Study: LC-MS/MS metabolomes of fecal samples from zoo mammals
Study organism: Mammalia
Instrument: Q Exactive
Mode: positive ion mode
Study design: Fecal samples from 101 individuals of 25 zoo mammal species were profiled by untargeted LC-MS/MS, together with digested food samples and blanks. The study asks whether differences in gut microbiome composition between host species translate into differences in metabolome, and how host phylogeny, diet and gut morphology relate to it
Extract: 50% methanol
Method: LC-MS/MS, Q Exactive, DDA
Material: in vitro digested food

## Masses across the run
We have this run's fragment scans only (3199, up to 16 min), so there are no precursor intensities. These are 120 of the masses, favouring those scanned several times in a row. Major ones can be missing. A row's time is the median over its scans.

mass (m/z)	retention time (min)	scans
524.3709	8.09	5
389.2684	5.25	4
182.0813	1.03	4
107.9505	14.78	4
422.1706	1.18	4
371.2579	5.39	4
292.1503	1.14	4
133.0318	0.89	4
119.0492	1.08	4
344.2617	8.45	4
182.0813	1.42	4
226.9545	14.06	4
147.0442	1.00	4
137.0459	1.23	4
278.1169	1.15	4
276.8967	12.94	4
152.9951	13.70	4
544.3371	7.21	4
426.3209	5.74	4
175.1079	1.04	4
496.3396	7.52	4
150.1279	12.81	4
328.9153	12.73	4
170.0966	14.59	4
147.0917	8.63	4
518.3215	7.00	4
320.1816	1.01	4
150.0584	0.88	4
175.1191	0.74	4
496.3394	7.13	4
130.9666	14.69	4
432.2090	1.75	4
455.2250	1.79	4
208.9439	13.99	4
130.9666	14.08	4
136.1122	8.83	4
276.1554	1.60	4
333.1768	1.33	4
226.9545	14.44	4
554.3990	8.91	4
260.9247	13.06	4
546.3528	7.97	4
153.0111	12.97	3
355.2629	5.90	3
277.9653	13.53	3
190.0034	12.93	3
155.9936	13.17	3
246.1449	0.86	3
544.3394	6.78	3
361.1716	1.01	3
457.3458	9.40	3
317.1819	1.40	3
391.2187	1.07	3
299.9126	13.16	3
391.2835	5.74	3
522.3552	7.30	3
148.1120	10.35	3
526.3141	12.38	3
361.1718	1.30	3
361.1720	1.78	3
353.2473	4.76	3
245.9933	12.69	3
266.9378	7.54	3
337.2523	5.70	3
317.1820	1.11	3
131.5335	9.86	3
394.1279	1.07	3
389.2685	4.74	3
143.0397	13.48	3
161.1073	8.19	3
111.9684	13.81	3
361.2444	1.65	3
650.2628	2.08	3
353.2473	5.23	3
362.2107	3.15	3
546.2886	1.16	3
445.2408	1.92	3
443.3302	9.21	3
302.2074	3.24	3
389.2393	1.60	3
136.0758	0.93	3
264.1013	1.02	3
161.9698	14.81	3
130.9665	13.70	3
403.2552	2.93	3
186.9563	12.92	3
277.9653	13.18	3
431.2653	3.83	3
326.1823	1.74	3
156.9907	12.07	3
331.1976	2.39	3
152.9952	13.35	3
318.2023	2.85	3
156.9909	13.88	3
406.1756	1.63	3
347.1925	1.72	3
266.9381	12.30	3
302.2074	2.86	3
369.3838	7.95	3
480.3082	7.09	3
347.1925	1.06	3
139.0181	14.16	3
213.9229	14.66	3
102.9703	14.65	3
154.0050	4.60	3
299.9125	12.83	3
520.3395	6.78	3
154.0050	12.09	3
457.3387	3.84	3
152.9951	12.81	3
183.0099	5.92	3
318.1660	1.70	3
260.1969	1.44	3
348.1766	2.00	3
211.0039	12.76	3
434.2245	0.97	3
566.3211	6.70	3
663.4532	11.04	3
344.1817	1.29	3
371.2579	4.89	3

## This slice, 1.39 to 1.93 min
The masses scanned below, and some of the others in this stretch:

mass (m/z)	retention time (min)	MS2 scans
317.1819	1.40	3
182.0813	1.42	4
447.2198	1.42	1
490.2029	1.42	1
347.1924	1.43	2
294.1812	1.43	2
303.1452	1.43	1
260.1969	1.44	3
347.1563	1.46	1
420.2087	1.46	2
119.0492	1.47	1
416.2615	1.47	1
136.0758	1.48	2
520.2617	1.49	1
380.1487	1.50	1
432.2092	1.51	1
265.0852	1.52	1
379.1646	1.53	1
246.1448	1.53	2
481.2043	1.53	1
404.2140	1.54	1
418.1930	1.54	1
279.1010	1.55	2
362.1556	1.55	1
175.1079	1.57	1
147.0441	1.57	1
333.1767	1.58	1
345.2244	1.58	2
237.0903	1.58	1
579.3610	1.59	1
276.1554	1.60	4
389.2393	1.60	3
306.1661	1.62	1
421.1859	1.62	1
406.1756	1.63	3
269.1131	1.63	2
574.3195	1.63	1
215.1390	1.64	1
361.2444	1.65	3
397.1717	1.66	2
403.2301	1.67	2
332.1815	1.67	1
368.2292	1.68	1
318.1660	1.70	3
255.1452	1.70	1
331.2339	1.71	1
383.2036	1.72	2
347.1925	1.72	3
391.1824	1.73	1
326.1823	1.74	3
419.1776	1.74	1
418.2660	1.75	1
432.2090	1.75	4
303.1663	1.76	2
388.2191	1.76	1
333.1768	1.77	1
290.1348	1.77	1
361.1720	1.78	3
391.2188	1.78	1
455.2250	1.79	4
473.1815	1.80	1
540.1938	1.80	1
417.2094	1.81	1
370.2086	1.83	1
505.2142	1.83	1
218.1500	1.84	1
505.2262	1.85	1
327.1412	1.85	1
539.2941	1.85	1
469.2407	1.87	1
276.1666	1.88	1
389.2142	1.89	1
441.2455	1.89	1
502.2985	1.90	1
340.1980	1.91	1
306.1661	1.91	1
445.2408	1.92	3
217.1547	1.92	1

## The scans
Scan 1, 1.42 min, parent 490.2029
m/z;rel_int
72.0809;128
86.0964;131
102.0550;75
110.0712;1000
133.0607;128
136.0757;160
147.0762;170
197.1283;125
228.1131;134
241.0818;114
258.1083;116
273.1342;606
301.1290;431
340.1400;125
Fragments with one fitting formula: 147.0762 C5H11N2O3+, 136.0757 C8H10NO+, 110.0712 C5H8N3+, 102.0550 C4H8NO2+, 86.0964 C5H12N+, 72.0809 C4H10N+. No confident formula. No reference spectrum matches.

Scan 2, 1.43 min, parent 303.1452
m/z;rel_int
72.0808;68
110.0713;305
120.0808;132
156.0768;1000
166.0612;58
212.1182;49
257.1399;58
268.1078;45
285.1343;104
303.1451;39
Tentatively Phe-his, NC(Cc1ccccc1)C(=O)NC(Cc1cnc[nH]1)C(=O)O or a related isomer (C15H18N4O3, [M+H]+). Estimated probability 0.68.
Annotated peaks:
- 303.1451 = precursor
- 285.1343 = C15H17N4O2+ (H2O lost)
- 268.1078 = C15H14N3O2+ (H2O + NH3 lost)
- 257.1399 = C14H17N4O+ (CH2O2 lost)
- 212.1182 = C13H14N3+ (C2H5NO3 lost)
- 166.0612 = C7H8N3O2+
- 156.0768 = C6H10N3O2+
- 120.0808 = C8H10N+
- 110.0713 = C5H8N3+
- 72.0808 = C4H10N+

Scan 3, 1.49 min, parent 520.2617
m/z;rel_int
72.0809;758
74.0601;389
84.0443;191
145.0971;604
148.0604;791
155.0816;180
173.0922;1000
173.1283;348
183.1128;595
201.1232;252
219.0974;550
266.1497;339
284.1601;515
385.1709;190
Fragments with one fitting formula: 173.1283 C8H17N2O2+, 173.0922 C7H13N2O3+, 155.0816 C7H11N2O2+, 148.0604 C5H10NO4+, 145.0971 C6H13N2O2+, 84.0443 C4H6NO+, 74.0601 C3H8NO+, 72.0809 C4H10N+. Formula candidates: C21H38N5O10+ 0.18. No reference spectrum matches.

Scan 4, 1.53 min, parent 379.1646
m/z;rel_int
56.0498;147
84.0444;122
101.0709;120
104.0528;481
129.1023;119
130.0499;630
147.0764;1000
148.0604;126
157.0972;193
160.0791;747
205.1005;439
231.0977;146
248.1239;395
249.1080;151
Tentatively Met-Thr-Gln, CSCCC(N)C(=O)NC(C(=O)NC(CCC(N)=O)C(=O)O)C(C)O or a related isomer (C14H26N4O6S, [M+H]+). Estimated probability 0.67.
Annotated peaks:
- 249.1080 = C9H17N2O6+
- 248.1239 = C9H18N3O5+
- 231.0977 = C9H15N2O5+
- 205.1005 = C8H17N2O2S+
- 160.0791 = C7H14NOS+
- 157.0972 = C7H13N2O2+
- 148.0604 = C5H10NO4+
- 147.0764 = C5H11N2O3+
- 130.0499 = C5H8NO3+
- 129.1023 = C6H13N2O+
- 104.0528 = C4H10NS+
- 101.0709 = C4H9N2O+
- 84.0444 = C4H6NO+
- 56.0498 = C3H6N+

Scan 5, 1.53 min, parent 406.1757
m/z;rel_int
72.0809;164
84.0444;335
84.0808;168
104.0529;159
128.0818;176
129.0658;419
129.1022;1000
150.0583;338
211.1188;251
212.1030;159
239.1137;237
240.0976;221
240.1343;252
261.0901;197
Ion C15H28N5O6S+, likely [M+H]+ of C15H27N5O6S; structure open. Estimated probability 0.98.
Annotated peaks:
- 261.0901 = C10H17N2O4S+
- 240.1343 = C11H18N3O3+
- 240.0976 = C10H14N3O4+
- 239.1137 = C10H15N4O3+
- 212.1030 = C9H14N3O3+
- 211.1188 = C9H15N4O2+
- 150.0583 = C5H12NO2S+
- 129.1022 = C6H13N2O+
- 129.0658 = C5H9N2O2+
- 128.0818 = C5H10N3O+
- 104.0529 = C4H10NS+
- 84.0808 = C5H10N+
- 84.0444 = C4H6NO+
- 72.0809 = C4H10N+
Ranked candidates for C15H27N5O6S [M+H]+:
- Gln-Gln-Met, CSCCC(NC(=O)C(CCC(N)=O)NC(=O)C(N)CCC(N)=O)C(=O)O 0.48
- not listed 0.52

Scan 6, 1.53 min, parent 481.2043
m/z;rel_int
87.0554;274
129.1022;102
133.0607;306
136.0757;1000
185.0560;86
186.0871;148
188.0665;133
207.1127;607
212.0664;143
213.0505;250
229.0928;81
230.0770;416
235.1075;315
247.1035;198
Ion C20H29N6O8+, likely [M+H]+ of C20H28N6O8; structure open. Estimated probability 1.00.
Annotated peaks:
- 247.1035 = C8H15N4O5+
- 235.1075 = C12H15N2O3+
- 230.0770 = C8H12N3O5+
- 229.0928 = C8H13N4O4+
- 213.0505 = C8H9N2O5+
- 212.0664 = C8H10N3O4+
- 207.1127 = C11H15N2O2+
- 188.0665 = C6H10N3O4+
- 186.0871 = C7H12N3O3+
- 136.0757 = C8H10NO+
- 133.0607 = C4H9N2O3+
- 129.1022 = C6H13N2O+
- 87.0554 = C3H7N2O+
Ranked candidates for C20H28N6O8 [M+H]+:
- CC(NC(=O)C(N)Cc1ccc(O)cc1)C(=O)NC(CC(N)=O)C(=O)NC(CC(N)=O)C(=O)O (in silico) 0.21
- not listed 0.79

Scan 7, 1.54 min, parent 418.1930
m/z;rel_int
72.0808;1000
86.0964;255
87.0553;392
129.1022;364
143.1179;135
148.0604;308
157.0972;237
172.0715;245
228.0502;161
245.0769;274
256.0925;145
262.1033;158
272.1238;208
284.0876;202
Ion C16H28N5O8+, likely [M+H]+ of C16H27N5O8; structure open. Estimated probability 1.00. Likely class: Polypeptides.
Annotated peaks:
- 284.0876 = C11H14N3O6+
- 272.1238 = C11H18N3O5+
- 262.1033 = C9H16N3O6+
- 256.0925 = C10H14N3O5+
- 245.0769 = C9H13N2O6+
- 228.0502 = C9H10NO6+
- 172.0715 = C6H10N3O3+
- 157.0972 = C7H13N2O2+
- 148.0604 = C5H10NO4+
- 143.1179 = C7H15N2O+
- 129.1022 = C6H13N2O+
- 87.0553 = C3H7N2O+
- 86.0964 = C5H12N+
- 72.0808 = C4H10N+
Ranked candidates for C16H27N5O8 [M+H]+:
- CC(C)C(N)C(=O)NCC(=O)NC(CC(N)=O)C(=O)NC(CCC(=O)O)C(=O)O (in silico) 0.20
- not listed 0.80

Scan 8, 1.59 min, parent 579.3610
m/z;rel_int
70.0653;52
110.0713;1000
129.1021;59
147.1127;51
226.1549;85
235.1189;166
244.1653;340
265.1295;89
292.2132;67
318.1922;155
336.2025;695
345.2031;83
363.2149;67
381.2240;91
Fragments with one fitting formula: 147.1127 C6H15N2O2+, 129.1021 C6H13N2O+, 110.0713 C5H8N3+, 70.0653 C4H8N+. No confident formula. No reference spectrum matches.

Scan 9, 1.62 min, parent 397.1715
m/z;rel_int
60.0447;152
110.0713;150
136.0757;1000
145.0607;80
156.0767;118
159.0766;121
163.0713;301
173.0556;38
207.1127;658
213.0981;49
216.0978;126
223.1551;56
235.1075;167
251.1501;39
Ion C17H25N4O7+, likely [M+H]+ of C17H24N4O7; structure open. Estimated probability 1.00.
Annotated peaks:
- 235.1075 = C12H15N2O3+
- 223.1551 = C11H19N4O+
- 216.0978 = C8H14N3O4+
- 213.0981 = C8H13N4O3+
- 207.1127 = C11H15N2O2+
- 163.0713 = C5H11N2O4+
- 159.0766 = C6H11N2O3+
- 156.0767 = C6H10N3O2+
- 145.0607 = C5H9N2O3+
- 136.0757 = C8H10NO+
- 110.0713 = C5H8N3+
- 60.0447 = C2H6NO+
Ranked candidates for C17H24N4O7 [M+H]+:
- CC(NC(=O)C(N)Cc1ccc(O)cc1)C(=O)NC(CO)C(=O)NCC(=O)O (in silico) 0.16
- not listed 0.84

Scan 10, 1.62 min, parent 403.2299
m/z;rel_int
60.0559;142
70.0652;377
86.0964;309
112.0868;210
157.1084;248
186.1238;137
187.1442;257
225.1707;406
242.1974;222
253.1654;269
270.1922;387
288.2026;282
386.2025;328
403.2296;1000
Tentatively Arg-Ile-Asp, CCC(C)C(NC(=O)C(N)CCCN=C(N)N)C(=O)NC(CC(=O)O)C(=O)O or a related isomer (C16H30N6O6, [M+H]+). Estimated probability 0.51. Likely class: Polypeptides.
Annotated peaks:
- 403.2296 = precursor
- 386.2025 = C16H28N5O6+ (NH3 lost)
- 288.2026 = C12H26N5O3+
- 270.1922 = C12H24N5O2+
- 242.1974 = C11H24N5O+
- 225.1707 = C11H21N4O+
- 187.1442 = C9H19N2O2+
- 186.1238 = C8H16N3O2+
- 157.1084 = C6H13N4O+
- 112.0868 = C5H10N3+
- 86.0964 = C5H12N+
- 70.0652 = C4H8N+
Ranked candidates for C16H30N6O6 [M+H]+:
- Arg-Ile-Asp, CCC(C)C(NC(=O)C(N)CCCN=C(N)N)C(=O)NC(CC(=O)O)C(=O)O 0.10
- Arg-Leu-Asp, CC(C)CC(NC(=O)C(N)CCCN=C(N)N)C(=O)NC(CC(=O)O)C(=O)O 0.09
- not listed 0.81

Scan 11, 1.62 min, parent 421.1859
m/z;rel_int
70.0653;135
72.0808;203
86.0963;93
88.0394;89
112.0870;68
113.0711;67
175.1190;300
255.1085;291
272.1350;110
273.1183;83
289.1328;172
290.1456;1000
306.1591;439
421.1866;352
Ion C15H29N6O6S+, likely [M+H]+ of C15H28N6O6S; structure open. Estimated probability 0.79.
Annotated peaks:
- 421.1866 = precursor
- 306.1591 = C11H24N5O3S+
- 290.1456 = C10H20N5O5+
- 289.1328 = C11H21N4O3S+
- 273.1183 = C10H17N4O5+
- 272.1350 = C10H18N5O4+
- 255.1085 = C10H15N4O4+
- 175.1190 = C6H15N4O2+
- 113.0711 = C5H9N2O+
- 112.0870 = C5H10N3+
- 88.0394 = C3H6NO2+
- 86.0963 = C5H12N+
- 72.0808 = C4H10N+
- 70.0653 = C4H8N+
Ranked candidates for C15H28N6O6S [M+H]+:
- Met-Asp-Arg, CSCCC(N)C(=O)NC(CC(=O)O)C(=O)NC(CCCN=C(N)N)C(=O)O 0.22
- Asp-Arg-Met, CSCCC(NC(=O)C(CCCN=C(N)N)NC(=O)C(N)CC(=O)O)C(=O)O 0.19
- Met-Arg-Asp, CSCCC(N)C(=O)NC(CCCN=C(N)N)C(=O)NC(CC(=O)O)C(=O)O 0.07
- Asp-Met-Arg, CSCCC(NC(=O)C(N)CC(=O)O)C(=O)NC(CCCN=C(N)N)C(=O)O 0.06
- Arg-Asp-Met, CSCCC(NC(=O)C(CC(=O)O)NC(=O)C(N)CCCN=C(N)N)C(=O)O 0.03
- not listed 0.43

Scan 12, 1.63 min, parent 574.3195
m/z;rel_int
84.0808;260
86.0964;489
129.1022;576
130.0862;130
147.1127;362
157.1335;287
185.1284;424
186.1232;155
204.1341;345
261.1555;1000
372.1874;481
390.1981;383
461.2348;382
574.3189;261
Ion C24H44N7O9+, likely [M+H]+ of C24H43N7O9; structure open. Estimated probability 0.70.
Annotated peaks:
- 574.3189 = precursor
- 461.2348 = C18H33N6O8+
- 390.1981 = C15H28N5O7+
- 372.1874 = C15H26N5O6+
- 261.1555 = C10H21N4O4+
- 204.1341 = C8H18N3O3+
- 186.1232 = C8H16N3O2+
- 185.1284 = C9H17N2O2+
- 157.1335 = C8H17N2O+
- 147.1127 = C6H15N2O2+
- 130.0862 = C6H12NO2+
- 129.1022 = C6H13N2O+
- 86.0964 = C5H12N+
- 84.0808 = C5H10N+
Ranked candidates for C24H43N7O9 [M+H]+:
- CCC(C)C(NC(=O)CNC(=O)C(N)CCC(=O)O)C(=O)NC(C)C(=O)NCC(=O)NC(CCCCN)C(=O)O 0.06
- CCC(C)C(NC(=O)C(C)NC(=O)CCC(N)C(=O)O)C(=O)NC(CCCCNC(=O)CNC(=O)CN)C(=O)O (in silico) 0.04
- CCC(C)C(NC(=O)C(C)N)C(=O)NC(CCC(=O)O)C(=O)NC(CC(N)=O)C(=O)NC(CCCCN)C(=O)O (in silico) 0.03
- not listed 0.87

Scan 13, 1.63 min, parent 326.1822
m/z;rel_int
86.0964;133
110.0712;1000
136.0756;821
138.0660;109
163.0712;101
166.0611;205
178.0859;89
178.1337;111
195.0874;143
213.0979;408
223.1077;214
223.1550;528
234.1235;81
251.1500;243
Ion C14H24N5O4+, likely [M+H]+ of C14H23N5O4; structure open. Estimated probability 0.93. Likely class: Polypeptides.
Annotated peaks:
- 251.1500 = C12H19N4O2+ (C2H5NO2 lost)
- 234.1235 = C12H16N3O2+ (C2H8N2O2 lost)
- 223.1550 = C11H19N4O+
- 223.1077 = C11H15N2O3+
- 213.0979 = C8H13N4O3+
- 195.0874 = C8H11N4O2+
- 178.1337 = C10H16N3+
- 178.0859 = C10H12NO2+
- 166.0611 = C7H8N3O2+
- 163.0712 = C5H11N2O4+
- 138.0660 = C6H8N3O+
- 136.0756 = C8H10NO+
- 110.0712 = C5H8N3+
- 86.0964 = C5H12N+

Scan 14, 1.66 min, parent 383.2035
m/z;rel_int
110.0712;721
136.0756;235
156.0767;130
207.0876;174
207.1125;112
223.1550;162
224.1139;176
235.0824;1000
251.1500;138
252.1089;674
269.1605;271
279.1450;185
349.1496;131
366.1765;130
Tentatively CC(C)CC(NC(=O)C(CC(N)=O)NC(=O)C(N)Cc1cnc[nH]1)C(=O)O or a related isomer (C16H26N6O5, [M+H]+). Estimated probability 0.51.
Annotated peaks:
- 366.1765 = C16H24N5O5+ (NH3 lost)
- 279.1450 = C13H19N4O3+
- 269.1605 = C12H21N4O3+
- 252.1089 = C10H14N5O3+
- 251.1500 = C12H19N4O2+
- 235.0824 = C10H11N4O3+
- 224.1139 = C9H14N5O2+
- 223.1550 = C11H19N4O+
- 207.1125 = C11H15N2O2+
- 207.0876 = C9H11N4O2+
- 156.0767 = C6H10N3O2+
- 136.0756 = C8H10NO+
- 110.0712 = C5H8N3+

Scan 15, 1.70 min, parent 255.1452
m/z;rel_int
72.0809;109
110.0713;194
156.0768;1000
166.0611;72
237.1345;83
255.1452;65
Tentatively valylhistidine, CC(C)C(N)C(=O)NC(Cc1cnc[nH]1)C(=O)O or a related isomer (C11H18N4O3, [M+H]+). Estimated probability 0.53.
Annotated peaks:
- 255.1452 = precursor
- 237.1345 = C11H17N4O2+ (H2O lost)
- 166.0611 = C7H8N3O2+ (C4H11NO lost)
- 156.0768 = C6H10N3O2+ (C5H9NO lost)
- 110.0713 = C5H8N3+
- 72.0809 = C4H10N+
Ranked candidates for C11H18N4O3 [M+H]+:
- valylhistidine, CC(C)C(N)C(=O)NC(Cc1cnc[nH]1)C(=O)O 0.39
- not listed 0.61

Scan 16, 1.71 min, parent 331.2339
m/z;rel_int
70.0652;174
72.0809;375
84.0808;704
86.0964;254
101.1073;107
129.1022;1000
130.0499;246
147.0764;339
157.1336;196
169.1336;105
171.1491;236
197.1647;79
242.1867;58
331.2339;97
Tentatively Lys-Ala-Leu, CC(C)CC(NC(=O)C(C)NC(=O)C(N)CCCCN)C(=O)O or a related isomer (C15H30N4O4, [M+H]+). Estimated probability 0.52.
Annotated peaks:
- 331.2339 = precursor
- 242.1867 = C12H24N3O2+ (C3H7NO2 lost)
- 197.1647 = C11H21N2O+
- 171.1491 = C9H19N2O+
- 169.1336 = C9H17N2O+
- 157.1336 = C8H17N2O+
- 147.0764 = C5H11N2O3+
- 130.0499 = C5H8NO3+
- 129.1022 = C6H13N2O+
- 101.1073 = C5H13N2+
- 86.0964 = C5H12N+
- 84.0808 = C5H10N+
- 72.0809 = C4H10N+
- 70.0652 = C4H8N+

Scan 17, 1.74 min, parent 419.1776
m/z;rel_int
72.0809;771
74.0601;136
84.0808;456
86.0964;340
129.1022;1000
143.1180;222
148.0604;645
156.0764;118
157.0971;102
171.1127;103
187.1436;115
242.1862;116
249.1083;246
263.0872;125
Tentatively CC(C)C(N)C(=O)NCC(=O)NC(CC(=O)O)C(=O)NC(CCC(=O)O)C(=O)O or a related isomer (C16H26N4O9, [M+H]+). Estimated probability 0.53. Likely class: Polypeptides.
Annotated peaks:
- 263.0872 = C9H15N2O7+
- 249.1083 = C9H17N2O6+
- 242.1862 = C12H24N3O2+
- 187.1436 = C9H19N2O2+
- 171.1127 = C8H15N2O2+
- 157.0971 = C7H13N2O2+
- 156.0764 = C6H10N3O2+
- 148.0604 = C5H10NO4+
- 143.1180 = C7H15N2O+
- 129.1022 = C6H13N2O+
- 86.0964 = C5H12N+
- 84.0808 = C5H10N+
- 74.0601 = C3H8NO+
- 72.0809 = C4H10N+

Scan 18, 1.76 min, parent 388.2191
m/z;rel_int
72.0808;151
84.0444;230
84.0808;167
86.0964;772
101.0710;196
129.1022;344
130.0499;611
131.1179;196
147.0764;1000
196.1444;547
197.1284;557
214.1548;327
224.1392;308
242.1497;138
Ion C16H30N5O6+, likely [M+H]+ of C16H29N5O6; structure open. Estimated probability 0.97.
Annotated peaks:
- 242.1497 = C11H20N3O3+
- 224.1392 = C11H18N3O2+
- 214.1548 = C10H20N3O2+
- 197.1284 = C10H17N2O2+
- 196.1444 = C10H18N3O+
- 147.0764 = C5H11N2O3+
- 131.1179 = C6H15N2O+
- 130.0499 = C5H8NO3+
- 129.1022 = C6H13N2O+
- 101.0710 = C4H9N2O+
- 86.0964 = C5H12N+
- 84.0808 = C5H10N+
- 84.0444 = C4H6NO+
- 72.0808 = C4H10N+
Ranked candidates for C16H29N5O6 [M+H]+:
- Gln-Leu-Gln, CC(C)CC(NC(=O)C(N)CCC(N)=O)C(=O)NC(CCC(N)=O)C(=O)O 0.43
- Gln-Ile-Gln, CCC(C)C(NC(=O)C(N)CCC(N)=O)C(=O)NC(CCC(N)=O)C(=O)O 0.06
- not listed 0.51

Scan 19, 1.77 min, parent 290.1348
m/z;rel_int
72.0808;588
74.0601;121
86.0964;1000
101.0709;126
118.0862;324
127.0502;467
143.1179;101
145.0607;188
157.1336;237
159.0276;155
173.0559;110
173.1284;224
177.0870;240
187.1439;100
Tentatively Asp-Gly-Val, CC(C)C(NC(=O)CNC(=O)C(N)CC(=O)O)C(=O)O or a related isomer (C11H19N3O6, [M+H]+). Estimated probability 0.56.
Annotated peaks:
- 187.1439 = C9H19N2O2+
- 177.0870 = C6H13N2O4+
- 173.1284 = C8H17N2O2+
- 173.0559 = C6H9N2O4+
- 159.0276 = C4H5N3O4+•
- 157.1336 = C8H17N2O+
- 145.0607 = C5H9N2O3+
- 143.1179 = C7H15N2O+
- 127.0502 = C5H7N2O2+
- 118.0862 = C5H12NO2+
- 101.0709 = C4H9N2O+
- 86.0964 = C5H12N+
- 74.0601 = C3H8NO+
- 72.0808 = C4H10N+

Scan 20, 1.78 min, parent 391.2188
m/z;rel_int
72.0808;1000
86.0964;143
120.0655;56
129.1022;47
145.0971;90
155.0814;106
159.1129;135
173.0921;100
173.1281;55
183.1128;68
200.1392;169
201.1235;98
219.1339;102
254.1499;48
Ion C16H31N4O7+, likely [M+H]+ of C16H30N4O7; structure open. Estimated probability 0.98.
Annotated peaks:
- 254.1499 = C12H20N3O3+
- 219.1339 = C9H19N2O4+
- 201.1235 = C9H17N2O3+
- 200.1392 = C9H18N3O2+
- 183.1128 = C9H15N2O2+
- 173.1281 = C8H17N2O2+
- 173.0921 = C7H13N2O3+
- 159.1129 = C7H15N2O2+
- 155.0814 = C7H11N2O2+
- 145.0971 = C6H13N2O2+
- 129.1022 = C6H13N2O+
- 120.0655 = C4H10NO3+
- 86.0964 = C5H12N+
- 72.0808 = C4H10N+

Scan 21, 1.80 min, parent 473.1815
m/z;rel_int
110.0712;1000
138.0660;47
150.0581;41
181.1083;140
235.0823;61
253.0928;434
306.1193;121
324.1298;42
Ion C18H29N6O7S+, likely [M+H]+ of C18H28N6O7S; structure open. Estimated probability 0.99.
Annotated peaks:
- 324.1298 = C13H18N5O5+
- 306.1193 = C13H16N5O4+
- 253.0928 = C10H13N4O4+
- 235.0823 = C10H11N4O3+
- 181.1083 = C8H13N4O+
- 150.0581 = C5H12NO2S+
- 138.0660 = C6H8N3O+
- 110.0712 = C5H8N3+
Ranked candidates for C18H28N6O7S [M+H]+:
- CSCCC(NC(=O)C(C)NC(=O)C(CC(=O)O)NC(=O)C(N)Cc1cnc[nH]1)C(=O)O (in silico) 0.21
- not listed 0.79

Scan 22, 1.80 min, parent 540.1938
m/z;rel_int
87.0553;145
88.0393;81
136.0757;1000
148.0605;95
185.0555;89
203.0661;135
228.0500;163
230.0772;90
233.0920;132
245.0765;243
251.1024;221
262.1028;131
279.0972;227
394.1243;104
Ion C22H30N5O11+, likely [M+H]+ of C22H29N5O11; structure open. Estimated probability 0.77.
Annotated peaks:
- 394.1243 = C17H20N3O8+
- 279.0972 = C13H15N2O5+
- 262.1028 = C9H16N3O6+
- 251.1024 = C12H15N2O4+
- 245.0765 = C9H13N2O6+
- 233.0920 = C12H13N2O3+
- 230.0772 = C8H12N3O5+
- 228.0500 = C9H10NO6+
- 203.0661 = C7H11N2O5+
- 185.0555 = C7H9N2O4+
- 148.0605 = C5H10NO4+
- 136.0757 = C8H10NO+
- 88.0393 = C3H6NO2+
- 87.0553 = C3H7N2O+

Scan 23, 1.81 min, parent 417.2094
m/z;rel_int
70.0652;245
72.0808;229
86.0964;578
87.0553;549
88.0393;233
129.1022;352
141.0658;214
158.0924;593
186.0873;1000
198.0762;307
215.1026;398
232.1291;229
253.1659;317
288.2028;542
Fragments with one fitting formula: 158.0924 C6H12N3O2+, 141.0658 C6H9N2O2+, 129.1022 C6H13N2O+, 88.0393 C3H6NO2+, 87.0553 C3H7N2O+, 86.0964 C5H12N+, 72.0808 C4H10N+, 70.0652 C4H8N+. Formula candidates: C16H29N6O7+ 0.12. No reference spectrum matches.

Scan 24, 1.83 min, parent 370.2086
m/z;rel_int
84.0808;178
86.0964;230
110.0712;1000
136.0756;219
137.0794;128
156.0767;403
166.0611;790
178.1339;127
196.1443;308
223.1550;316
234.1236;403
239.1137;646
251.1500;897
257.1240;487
Appears at about the same time as scan 18, and together they fit one molecule, C16H29N5O6, as [M+H]+ there and [M+H-H2O]+ here. Going by this scan only: Tentatively CCC(C)C(NC(=O)C(N)Cc1cnc[nH]1)C(=O)NC(C(=O)O)C(C)O or a related isomer (C16H27N5O5, [M+H]+). Estimated probability 0.50.
Annotated peaks:
- 257.1240 = C10H17N4O4+
- 251.1500 = C12H19N4O2+
- 239.1137 = C10H15N4O3+
- 234.1236 = C12H16N3O2+
- 223.1550 = C11H19N4O+
- 196.1443 = C10H18N3O+
- 178.1339 = C10H16N3+
- 166.0611 = C7H8N3O2+
- 156.0767 = C6H10N3O2+
- 136.0756 = C8H10NO+
- 110.0712 = C5H8N3+
- 86.0964 = C5H12N+
- 84.0808 = C5H10N+

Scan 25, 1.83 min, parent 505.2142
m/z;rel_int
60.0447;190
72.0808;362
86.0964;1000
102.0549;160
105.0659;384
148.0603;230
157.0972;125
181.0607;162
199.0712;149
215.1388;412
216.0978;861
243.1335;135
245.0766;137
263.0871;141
Ion C20H33N4O11+, likely [M+H]+ of C20H32N4O11; structure open. Estimated probability 0.96. Likely class: Polypeptides.
Annotated peaks:
- 263.0871 = C9H15N2O7+
- 245.0766 = C9H13N2O6+
- 243.1335 = C11H19N2O4+
- 216.0978 = C8H14N3O4+
- 215.1388 = C10H19N2O3+
- 199.0712 = C8H11N2O4+
- 181.0607 = C8H9N2O3+
- 157.0972 = C7H13N2O2+
- 148.0603 = C5H10NO4+
- 105.0659 = C3H9N2O2+
- 102.0549 = C4H8NO2+
- 86.0964 = C5H12N+
- 72.0808 = C4H10N+
- 60.0447 = C2H6NO+

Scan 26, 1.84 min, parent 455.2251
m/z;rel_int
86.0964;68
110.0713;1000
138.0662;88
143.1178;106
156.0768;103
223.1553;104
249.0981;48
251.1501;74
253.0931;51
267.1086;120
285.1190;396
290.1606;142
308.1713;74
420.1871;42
Ion C19H31N6O7+, likely [M+H]+ of C19H30N6O7; structure open. Estimated probability 0.99.
Annotated peaks:
- 420.1871 = C19H26N5O6+ (H2O + NH3 lost)
- 285.1190 = C11H17N4O5+
- 267.1086 = C11H15N4O4+
- 253.0931 = C10H13N4O4+
- 251.1501 = C12H19N4O2+
- 249.0981 = C11H13N4O3+
- 223.1553 = C11H19N4O+
- 156.0768 = C6H10N3O2+
- 143.1178 = C7H15N2O+
- 138.0662 = C6H8N3O+
- 110.0713 = C5H8N3+
- 86.0964 = C5H12N+

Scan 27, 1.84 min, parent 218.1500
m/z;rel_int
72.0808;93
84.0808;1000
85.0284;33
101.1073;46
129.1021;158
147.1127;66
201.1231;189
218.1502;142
The ion is C9H20N3O3+. Estimated probability 1.00.
Annotated peaks:
- 218.1502 = precursor
- 201.1231 = C9H17N2O3+ (NH3 lost)
- 147.1127 = C6H15N2O2+ (C3H5NO lost)
- 129.1021 = C6H13N2O+ (C3H7NO2 lost)
- 101.1073 = C5H13N2+
- 84.0808 = C5H10N+
- 72.0808 = C4H10N+

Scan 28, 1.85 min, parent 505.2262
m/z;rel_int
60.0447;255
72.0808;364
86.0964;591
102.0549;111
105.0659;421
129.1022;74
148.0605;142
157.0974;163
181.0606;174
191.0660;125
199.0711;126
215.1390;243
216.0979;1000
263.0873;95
Fragments with one fitting formula: 157.0974 C7H13N2O2+, 148.0605 C5H10NO4+, 129.1022 C6H13N2O+, 105.0659 C3H9N2O2+, 102.0549 C4H8NO2+, 86.0964 C5H12N+, 72.0808 C4H10N+, 60.0447 C2H6NO+. No confident formula. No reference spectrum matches.

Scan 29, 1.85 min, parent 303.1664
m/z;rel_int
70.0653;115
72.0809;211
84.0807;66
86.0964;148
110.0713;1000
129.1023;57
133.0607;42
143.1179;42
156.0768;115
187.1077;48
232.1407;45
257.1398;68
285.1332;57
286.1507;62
Ion C12H23N4O5+, likely [M+H]+ of C12H22N4O5; structure open. Estimated probability 0.72.
Annotated peaks:
- 187.1077 = C8H15N2O3+
- 156.0768 = C6H10N3O2+
- 143.1179 = C7H15N2O+
- 133.0607 = C4H9N2O3+
- 129.1023 = C6H13N2O+
- 110.0713 = C5H8N3+
- 86.0964 = C5H12N+
- 84.0807 = C5H10N+
- 72.0809 = C4H10N+
- 70.0653 = C4H8N+
Ranked candidates for C12H22N4O5 [M+H]+:
- Val-Ala-Asn, CC(NC(=O)C(N)C(C)C)C(=O)NC(CC(N)=O)C(=O)O 0.23
- not listed 0.77

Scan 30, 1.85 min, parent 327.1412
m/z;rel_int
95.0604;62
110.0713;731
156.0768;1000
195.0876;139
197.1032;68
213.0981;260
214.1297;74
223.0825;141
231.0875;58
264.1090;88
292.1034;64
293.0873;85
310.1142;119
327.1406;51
The ion is C12H19N6O5+. Estimated probability 1.00. Likely class: Polypeptides.
Annotated peaks:
- 327.1406 = precursor
- 310.1142 = C12H16N5O5+ (NH3 lost)
- 292.1034 = C12H14N5O4+ (H2O + NH3 lost)
- 264.1090 = C11H14N5O3+ (CH5NO2 lost)
- 231.0875 = C11H11N4O2+
- 223.0825 = C9H11N4O3+
- 214.1297 = C8H16N5O2+
- 213.0981 = C8H13N4O3+
- 197.1032 = C8H13N4O2+
- 195.0876 = C8H11N4O2+
- 156.0768 = C6H10N3O2+
- 110.0713 = C5H8N3+
- 95.0604 = C5H7N2+

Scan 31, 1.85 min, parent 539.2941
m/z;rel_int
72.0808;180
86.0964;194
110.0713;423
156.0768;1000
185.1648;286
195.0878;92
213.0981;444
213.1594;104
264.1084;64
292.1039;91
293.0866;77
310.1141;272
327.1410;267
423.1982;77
Ion formula probably C23H39N8O7+. Estimated probability 0.79.
Annotated peaks:
- 423.1982 = C18H27N6O6+
- 327.1410 = C12H19N6O5+
- 310.1141 = C12H16N5O5+
- 292.1039 = C12H14N5O4+
- 213.1594 = C11H21N2O2+
- 213.0981 = C8H13N4O3+
- 195.0878 = C8H11N4O2+
- 185.1648 = C10H21N2O+
- 156.0768 = C6H10N3O2+
- 110.0713 = C5H8N3+
- 86.0964 = C5H12N+
- 72.0808 = C4H10N+

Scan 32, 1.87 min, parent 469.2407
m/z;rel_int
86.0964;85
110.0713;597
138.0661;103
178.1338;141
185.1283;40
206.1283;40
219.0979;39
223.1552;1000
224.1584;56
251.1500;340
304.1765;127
Ion C20H33N6O7+, likely [M+H]+ of C20H32N6O7; structure open. Estimated probability 0.96.
Annotated peaks:
- 304.1765 = C15H22N5O2+
- 251.1500 = C12H19N4O2+
- 223.1552 = C11H19N4O+
- 206.1283 = C11H16N3O+
- 178.1338 = C10H16N3+
- 138.0661 = C6H8N3O+
- 110.0713 = C5H8N3+
- 86.0964 = C5H12N+
Ranked candidates for C20H32N6O7 [M+H]+:
- CC(C)CC(N)C(=O)NC(Cc1cnc[nH]1)C(=O)NC(C)C(=O)NC(CCC(=O)O)C(=O)O (in silico) 0.08
- CCC(C)C(N)C(=O)NC(Cc1cnc[nH]1)C(=O)NC(C)C(=O)NC(CCC(=O)O)C(=O)O (in silico) 0.04
- CCC(C)C(NC(=O)C(N)Cc1cnc[nH]1)C(=O)NC(C)C(=O)NC(CCC(=O)O)C(=O)O (in silico) 0.03
- not listed 0.85

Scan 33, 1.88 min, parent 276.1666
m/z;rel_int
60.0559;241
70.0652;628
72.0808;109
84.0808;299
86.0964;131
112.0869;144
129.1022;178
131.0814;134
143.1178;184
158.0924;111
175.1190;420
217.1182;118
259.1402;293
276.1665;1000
Ion C10H22N5O4+, likely [M+H]+ of C10H21N5O4; structure open. Estimated probability 0.99. Likely class: Carboxylic acids and derivatives.
Annotated peaks:
- 276.1665 = precursor
- 259.1402 = C10H19N4O4+ (NH3 lost)
- 217.1182 = C9H17N2O4+ (CH5N3 lost)
- 175.1190 = C6H15N4O2+
- 158.0924 = C6H12N3O2+
- 143.1178 = C7H15N2O+
- 131.0814 = C5H11N2O2+
- 129.1022 = C6H13N2O+
- 112.0869 = C5H10N3+
- 86.0964 = C5H12N+
- 84.0808 = C5H10N+
- 72.0808 = C4H10N+
- 70.0652 = C4H8N+
Ranked candidates for C10H21N5O4 [M+H]+:
- Arginylthreonine, CC(O)C(NC(=O)C(N)CCCNC(=N)N)C(=O)O 0.48
- CC(O)C(N)C(=O)NC(CCCN=C(N)N)C(=O)O 0.07
- not listed 0.45

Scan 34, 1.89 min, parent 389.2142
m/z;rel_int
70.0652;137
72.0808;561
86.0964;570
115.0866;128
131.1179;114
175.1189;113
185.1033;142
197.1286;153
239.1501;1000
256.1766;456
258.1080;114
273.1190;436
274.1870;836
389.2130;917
Ion C15H29N6O6+, likely [M+H]+ of C15H28N6O6; structure open. Estimated probability 1.00. Likely class: Polypeptides.
Annotated peaks:
- 389.2130 = precursor
- 274.1870 = C11H24N5O3+
- 273.1190 = C10H17N4O5+
- 258.1080 = C10H16N3O5+
- 256.1766 = C11H22N5O2+
- 239.1501 = C11H19N4O2+
- 197.1286 = C10H17N2O2+
- 185.1033 = C7H13N4O2+
- 175.1189 = C6H15N4O2+
- 131.1179 = C6H15N2O+
- 115.0866 = C5H11N2O+
- 86.0964 = C5H12N+
- 72.0808 = C4H10N+
- 70.0652 = C4H8N+
Ranked candidates for C15H28N6O6 [M+H]+:
- Val-Arg-Asp, CC(C)C(N)C(=O)NC(CCCN=C(N)N)C(=O)NC(CC(=O)O)C(=O)O 0.48
- not listed 0.52

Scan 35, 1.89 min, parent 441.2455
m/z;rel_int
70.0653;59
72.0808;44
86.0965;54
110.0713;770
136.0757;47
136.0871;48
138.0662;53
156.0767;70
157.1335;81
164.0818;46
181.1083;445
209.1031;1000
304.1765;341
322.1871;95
Ion C19H33N6O6+, likely [M+H]+ of C19H32N6O6; structure open. Estimated probability 0.71.
Annotated peaks:
- 322.1871 = C15H24N5O3+
- 304.1765 = C15H22N5O2+
- 209.1031 = C9H13N4O2+
- 181.1083 = C8H13N4O+
- 164.0818 = C8H10N3O+
- 157.1335 = C8H17N2O+
- 156.0767 = C6H10N3O2+
- 138.0662 = C6H8N3O+
- 136.0871 = C7H10N3+
- 136.0757 = C8H10NO+
- 110.0713 = C5H8N3+
- 86.0965 = C5H12N+
- 72.0808 = C4H10N+
- 70.0653 = C4H8N+

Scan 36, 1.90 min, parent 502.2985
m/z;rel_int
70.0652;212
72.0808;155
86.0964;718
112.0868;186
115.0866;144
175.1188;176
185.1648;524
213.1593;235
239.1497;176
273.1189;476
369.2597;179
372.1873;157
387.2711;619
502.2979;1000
Ion C21H40N7O7+, likely [M+H]+ of C21H39N7O7; structure open. Estimated probability 0.97.
Annotated peaks:
- 502.2979 = precursor
- 387.2711 = C17H35N6O4+
- 372.1873 = C15H26N5O6+
- 273.1189 = C10H17N4O5+
- 213.1593 = C11H21N2O2+
- 185.1648 = C10H21N2O+
- 175.1188 = C6H15N4O2+
- 115.0866 = C5H11N2O+
- 112.0868 = C5H10N3+
- 86.0964 = C5H12N+
- 72.0808 = C4H10N+
- 70.0652 = C4H8N+
Ranked candidates for C21H39N7O7 [M+H]+:
- CCC(C)C(N)C(=O)NC(C(=O)NC(CCCNC(=N)N)C(=O)NC(CC(=O)O)C(=O)O)C(C)C (in silico) 0.15
- not listed 0.85

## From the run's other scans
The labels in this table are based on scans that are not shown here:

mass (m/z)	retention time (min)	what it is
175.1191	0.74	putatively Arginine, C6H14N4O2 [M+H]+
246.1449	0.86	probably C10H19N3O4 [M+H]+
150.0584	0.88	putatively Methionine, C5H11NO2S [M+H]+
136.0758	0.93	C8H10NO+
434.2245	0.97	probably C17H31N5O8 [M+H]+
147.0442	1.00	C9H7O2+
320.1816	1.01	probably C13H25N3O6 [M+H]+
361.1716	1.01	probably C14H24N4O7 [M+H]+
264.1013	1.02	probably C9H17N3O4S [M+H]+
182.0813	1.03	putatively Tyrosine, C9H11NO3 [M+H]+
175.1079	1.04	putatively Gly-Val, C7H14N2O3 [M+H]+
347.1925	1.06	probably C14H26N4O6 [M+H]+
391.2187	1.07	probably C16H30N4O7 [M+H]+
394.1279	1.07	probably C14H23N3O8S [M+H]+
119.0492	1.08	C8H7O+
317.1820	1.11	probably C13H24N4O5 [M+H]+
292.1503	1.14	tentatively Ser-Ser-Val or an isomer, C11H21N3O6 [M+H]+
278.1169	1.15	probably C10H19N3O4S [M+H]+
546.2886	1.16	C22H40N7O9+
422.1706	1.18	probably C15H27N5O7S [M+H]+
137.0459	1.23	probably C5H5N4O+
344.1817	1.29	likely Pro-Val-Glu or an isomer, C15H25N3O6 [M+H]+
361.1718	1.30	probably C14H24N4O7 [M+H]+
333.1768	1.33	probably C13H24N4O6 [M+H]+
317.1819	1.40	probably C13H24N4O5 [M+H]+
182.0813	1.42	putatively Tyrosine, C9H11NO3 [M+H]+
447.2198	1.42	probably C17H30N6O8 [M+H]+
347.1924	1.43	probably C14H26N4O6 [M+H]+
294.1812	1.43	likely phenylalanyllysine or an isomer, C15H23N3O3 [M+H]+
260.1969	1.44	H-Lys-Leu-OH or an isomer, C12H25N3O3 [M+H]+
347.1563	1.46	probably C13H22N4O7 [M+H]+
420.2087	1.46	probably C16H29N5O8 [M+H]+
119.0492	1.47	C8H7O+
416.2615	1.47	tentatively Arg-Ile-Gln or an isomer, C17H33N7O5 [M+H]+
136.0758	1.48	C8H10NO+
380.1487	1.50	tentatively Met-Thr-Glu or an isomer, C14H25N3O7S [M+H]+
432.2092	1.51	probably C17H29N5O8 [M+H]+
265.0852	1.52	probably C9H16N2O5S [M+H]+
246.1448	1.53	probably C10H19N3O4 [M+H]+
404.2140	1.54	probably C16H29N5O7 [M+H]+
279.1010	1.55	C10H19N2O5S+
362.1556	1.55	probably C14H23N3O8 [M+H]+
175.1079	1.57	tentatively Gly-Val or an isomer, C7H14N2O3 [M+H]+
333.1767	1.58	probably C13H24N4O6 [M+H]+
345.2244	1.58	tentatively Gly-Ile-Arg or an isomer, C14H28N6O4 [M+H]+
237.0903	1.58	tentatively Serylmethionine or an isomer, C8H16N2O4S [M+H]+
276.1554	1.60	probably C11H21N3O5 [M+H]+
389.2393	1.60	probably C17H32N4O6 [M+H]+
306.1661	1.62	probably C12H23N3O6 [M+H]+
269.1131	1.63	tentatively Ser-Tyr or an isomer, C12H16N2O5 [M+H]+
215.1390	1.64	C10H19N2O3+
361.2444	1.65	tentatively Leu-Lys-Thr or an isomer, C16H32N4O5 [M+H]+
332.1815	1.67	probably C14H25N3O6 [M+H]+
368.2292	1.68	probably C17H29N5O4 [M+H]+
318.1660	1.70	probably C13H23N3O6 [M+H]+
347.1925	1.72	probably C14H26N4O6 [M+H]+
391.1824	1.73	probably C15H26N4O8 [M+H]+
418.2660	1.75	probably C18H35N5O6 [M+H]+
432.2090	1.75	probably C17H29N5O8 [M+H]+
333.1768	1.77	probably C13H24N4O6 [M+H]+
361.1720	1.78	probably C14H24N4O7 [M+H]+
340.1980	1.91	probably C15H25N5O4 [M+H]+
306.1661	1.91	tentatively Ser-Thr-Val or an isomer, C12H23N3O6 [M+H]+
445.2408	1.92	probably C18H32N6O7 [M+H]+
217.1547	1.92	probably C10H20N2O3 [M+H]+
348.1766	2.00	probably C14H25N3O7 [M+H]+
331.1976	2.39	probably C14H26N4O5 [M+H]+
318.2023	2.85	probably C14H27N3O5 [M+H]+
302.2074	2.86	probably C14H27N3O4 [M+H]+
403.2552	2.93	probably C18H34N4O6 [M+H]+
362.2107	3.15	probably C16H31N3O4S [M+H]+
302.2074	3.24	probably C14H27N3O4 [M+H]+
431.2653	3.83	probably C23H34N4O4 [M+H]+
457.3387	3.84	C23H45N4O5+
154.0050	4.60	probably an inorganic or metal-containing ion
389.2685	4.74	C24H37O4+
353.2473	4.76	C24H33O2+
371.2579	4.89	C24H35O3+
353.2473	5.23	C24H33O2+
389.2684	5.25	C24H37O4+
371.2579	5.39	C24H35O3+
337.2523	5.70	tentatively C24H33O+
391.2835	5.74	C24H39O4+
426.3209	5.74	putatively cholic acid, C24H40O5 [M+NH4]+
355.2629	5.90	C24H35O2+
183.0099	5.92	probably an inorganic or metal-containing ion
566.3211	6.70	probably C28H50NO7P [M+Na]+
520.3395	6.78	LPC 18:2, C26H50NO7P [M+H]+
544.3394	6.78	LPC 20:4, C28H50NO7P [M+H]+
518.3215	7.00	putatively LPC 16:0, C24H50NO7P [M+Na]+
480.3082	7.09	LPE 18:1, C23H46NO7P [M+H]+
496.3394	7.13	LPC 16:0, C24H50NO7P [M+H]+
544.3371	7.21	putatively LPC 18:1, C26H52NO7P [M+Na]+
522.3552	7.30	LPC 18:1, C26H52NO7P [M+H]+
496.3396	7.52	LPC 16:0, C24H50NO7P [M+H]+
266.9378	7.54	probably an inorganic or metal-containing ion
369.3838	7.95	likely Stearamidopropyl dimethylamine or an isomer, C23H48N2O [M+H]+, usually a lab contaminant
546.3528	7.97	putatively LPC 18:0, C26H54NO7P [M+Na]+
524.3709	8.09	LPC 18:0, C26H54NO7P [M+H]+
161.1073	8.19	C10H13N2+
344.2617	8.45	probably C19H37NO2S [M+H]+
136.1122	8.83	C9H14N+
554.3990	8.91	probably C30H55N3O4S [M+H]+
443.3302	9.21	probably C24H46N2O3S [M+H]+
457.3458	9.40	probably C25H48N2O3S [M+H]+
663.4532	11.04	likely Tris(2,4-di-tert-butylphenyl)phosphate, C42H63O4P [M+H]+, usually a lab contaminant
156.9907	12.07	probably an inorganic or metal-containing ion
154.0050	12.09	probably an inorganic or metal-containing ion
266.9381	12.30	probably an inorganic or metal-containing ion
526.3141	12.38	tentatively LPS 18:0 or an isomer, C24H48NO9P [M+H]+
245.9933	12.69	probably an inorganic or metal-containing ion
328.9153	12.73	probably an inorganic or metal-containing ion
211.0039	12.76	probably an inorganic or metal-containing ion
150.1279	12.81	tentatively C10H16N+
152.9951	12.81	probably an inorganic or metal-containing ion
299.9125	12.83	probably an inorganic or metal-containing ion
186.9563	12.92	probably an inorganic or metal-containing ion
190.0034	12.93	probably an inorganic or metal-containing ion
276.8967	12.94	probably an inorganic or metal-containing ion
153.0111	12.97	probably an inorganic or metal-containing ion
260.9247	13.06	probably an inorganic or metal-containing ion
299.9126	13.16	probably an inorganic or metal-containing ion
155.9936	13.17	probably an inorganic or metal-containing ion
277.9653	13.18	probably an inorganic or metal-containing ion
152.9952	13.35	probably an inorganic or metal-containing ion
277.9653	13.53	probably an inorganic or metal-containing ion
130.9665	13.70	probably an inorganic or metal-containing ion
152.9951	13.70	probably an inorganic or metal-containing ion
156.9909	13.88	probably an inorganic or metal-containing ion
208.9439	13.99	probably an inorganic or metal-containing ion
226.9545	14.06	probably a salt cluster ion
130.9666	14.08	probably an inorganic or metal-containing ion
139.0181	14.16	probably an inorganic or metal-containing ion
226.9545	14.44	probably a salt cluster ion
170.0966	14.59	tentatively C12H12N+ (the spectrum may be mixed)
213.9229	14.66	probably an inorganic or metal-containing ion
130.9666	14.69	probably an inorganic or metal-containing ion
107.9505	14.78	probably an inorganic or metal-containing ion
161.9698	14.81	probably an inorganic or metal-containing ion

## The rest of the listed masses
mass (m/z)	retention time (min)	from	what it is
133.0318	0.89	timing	probably [M+H-NH3]+ of the molecule that gives 150.0584 (putatively Methionine)
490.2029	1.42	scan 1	unknown
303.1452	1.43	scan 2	tentatively Phe-his or an isomer, C15H18N4O3 [M+H]+
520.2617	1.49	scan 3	unknown
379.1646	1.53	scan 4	tentatively Met-Thr-Gln or an isomer, C14H26N4O6S [M+H]+
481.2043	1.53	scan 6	probably C20H28N6O8 [M+H]+
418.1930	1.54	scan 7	probably C16H27N5O8 [M+H]+
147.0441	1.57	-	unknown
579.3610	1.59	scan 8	unknown
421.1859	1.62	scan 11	probably C15H28N6O6S [M+H]+
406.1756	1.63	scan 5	probably C15H27N5O6S [M+H]+
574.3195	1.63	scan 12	probably C24H43N7O9 [M+H]+
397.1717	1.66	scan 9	probably C17H24N4O7 [M+H]+
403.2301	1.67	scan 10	tentatively Arg-Ile-Asp or an isomer, C16H30N6O6 [M+H]+
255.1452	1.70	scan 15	tentatively valylhistidine or an isomer, C11H18N4O3 [M+H]+
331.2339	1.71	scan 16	tentatively Lys-Ala-Leu or an isomer, C15H30N4O4 [M+H]+
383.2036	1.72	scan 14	tentatively CC(C)CC(NC(=O)C(CC(N)=O)NC(=O)C(N)Cc1cnc[nH]1)C(=O)O or an isomer, C16H26N6O5 [M+H]+
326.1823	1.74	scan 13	probably C14H23N5O4 [M+H]+
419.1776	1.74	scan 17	tentatively CC(C)C(N)C(=O)NCC(=O)NC(CC(=O)O)C(=O)NC(CCC(=O)O)C(=O)O or an isomer, C16H26N4O9 [M+H]+
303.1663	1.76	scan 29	probably C12H22N4O5 [M+H]+
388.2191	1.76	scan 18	probably C16H29N5O6 [M+H]+
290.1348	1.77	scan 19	tentatively Asp-Gly-Val or an isomer, C11H19N3O6 [M+H]+
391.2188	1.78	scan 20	probably C16H30N4O7 [M+H]+
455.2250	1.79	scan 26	probably C19H30N6O7 [M+H]+
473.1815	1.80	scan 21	probably C18H28N6O7S [M+H]+
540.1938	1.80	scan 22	probably C22H29N5O11 [M+H]+
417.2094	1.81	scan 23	unknown
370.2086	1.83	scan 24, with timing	tentatively CCC(C)C(NC(=O)C(N)Cc1cnc[nH]1)C(=O)NC(C(=O)O)C(C)O or an isomer, C16H27N5O5 [M+H]+, though it may just be [M+H-H2O]+ of the molecule that gives 388.2191 (C16H29N5O6)
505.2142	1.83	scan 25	probably C20H32N4O11 [M+H]+
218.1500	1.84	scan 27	C9H20N3O3+
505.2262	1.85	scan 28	unknown
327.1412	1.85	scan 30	C12H19N6O5+
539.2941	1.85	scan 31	tentatively C23H39N8O7+
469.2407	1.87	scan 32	probably C20H32N6O7 [M+H]+
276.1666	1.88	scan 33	probably C10H21N5O4 [M+H]+
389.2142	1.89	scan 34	probably C15H28N6O6 [M+H]+
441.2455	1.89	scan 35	probably C19H32N6O6 [M+H]+
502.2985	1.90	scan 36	probably C21H39N7O7 [M+H]+
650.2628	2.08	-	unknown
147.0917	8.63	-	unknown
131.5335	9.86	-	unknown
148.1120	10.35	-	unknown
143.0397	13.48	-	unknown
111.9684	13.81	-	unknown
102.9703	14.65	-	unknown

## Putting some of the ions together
- At 0.88 min, 2 masses probably come from one molecule, putatively Methionine (C5H11NO2S): 150.0584 [M+H]+ and 133.0318 [M+H-NH3]+.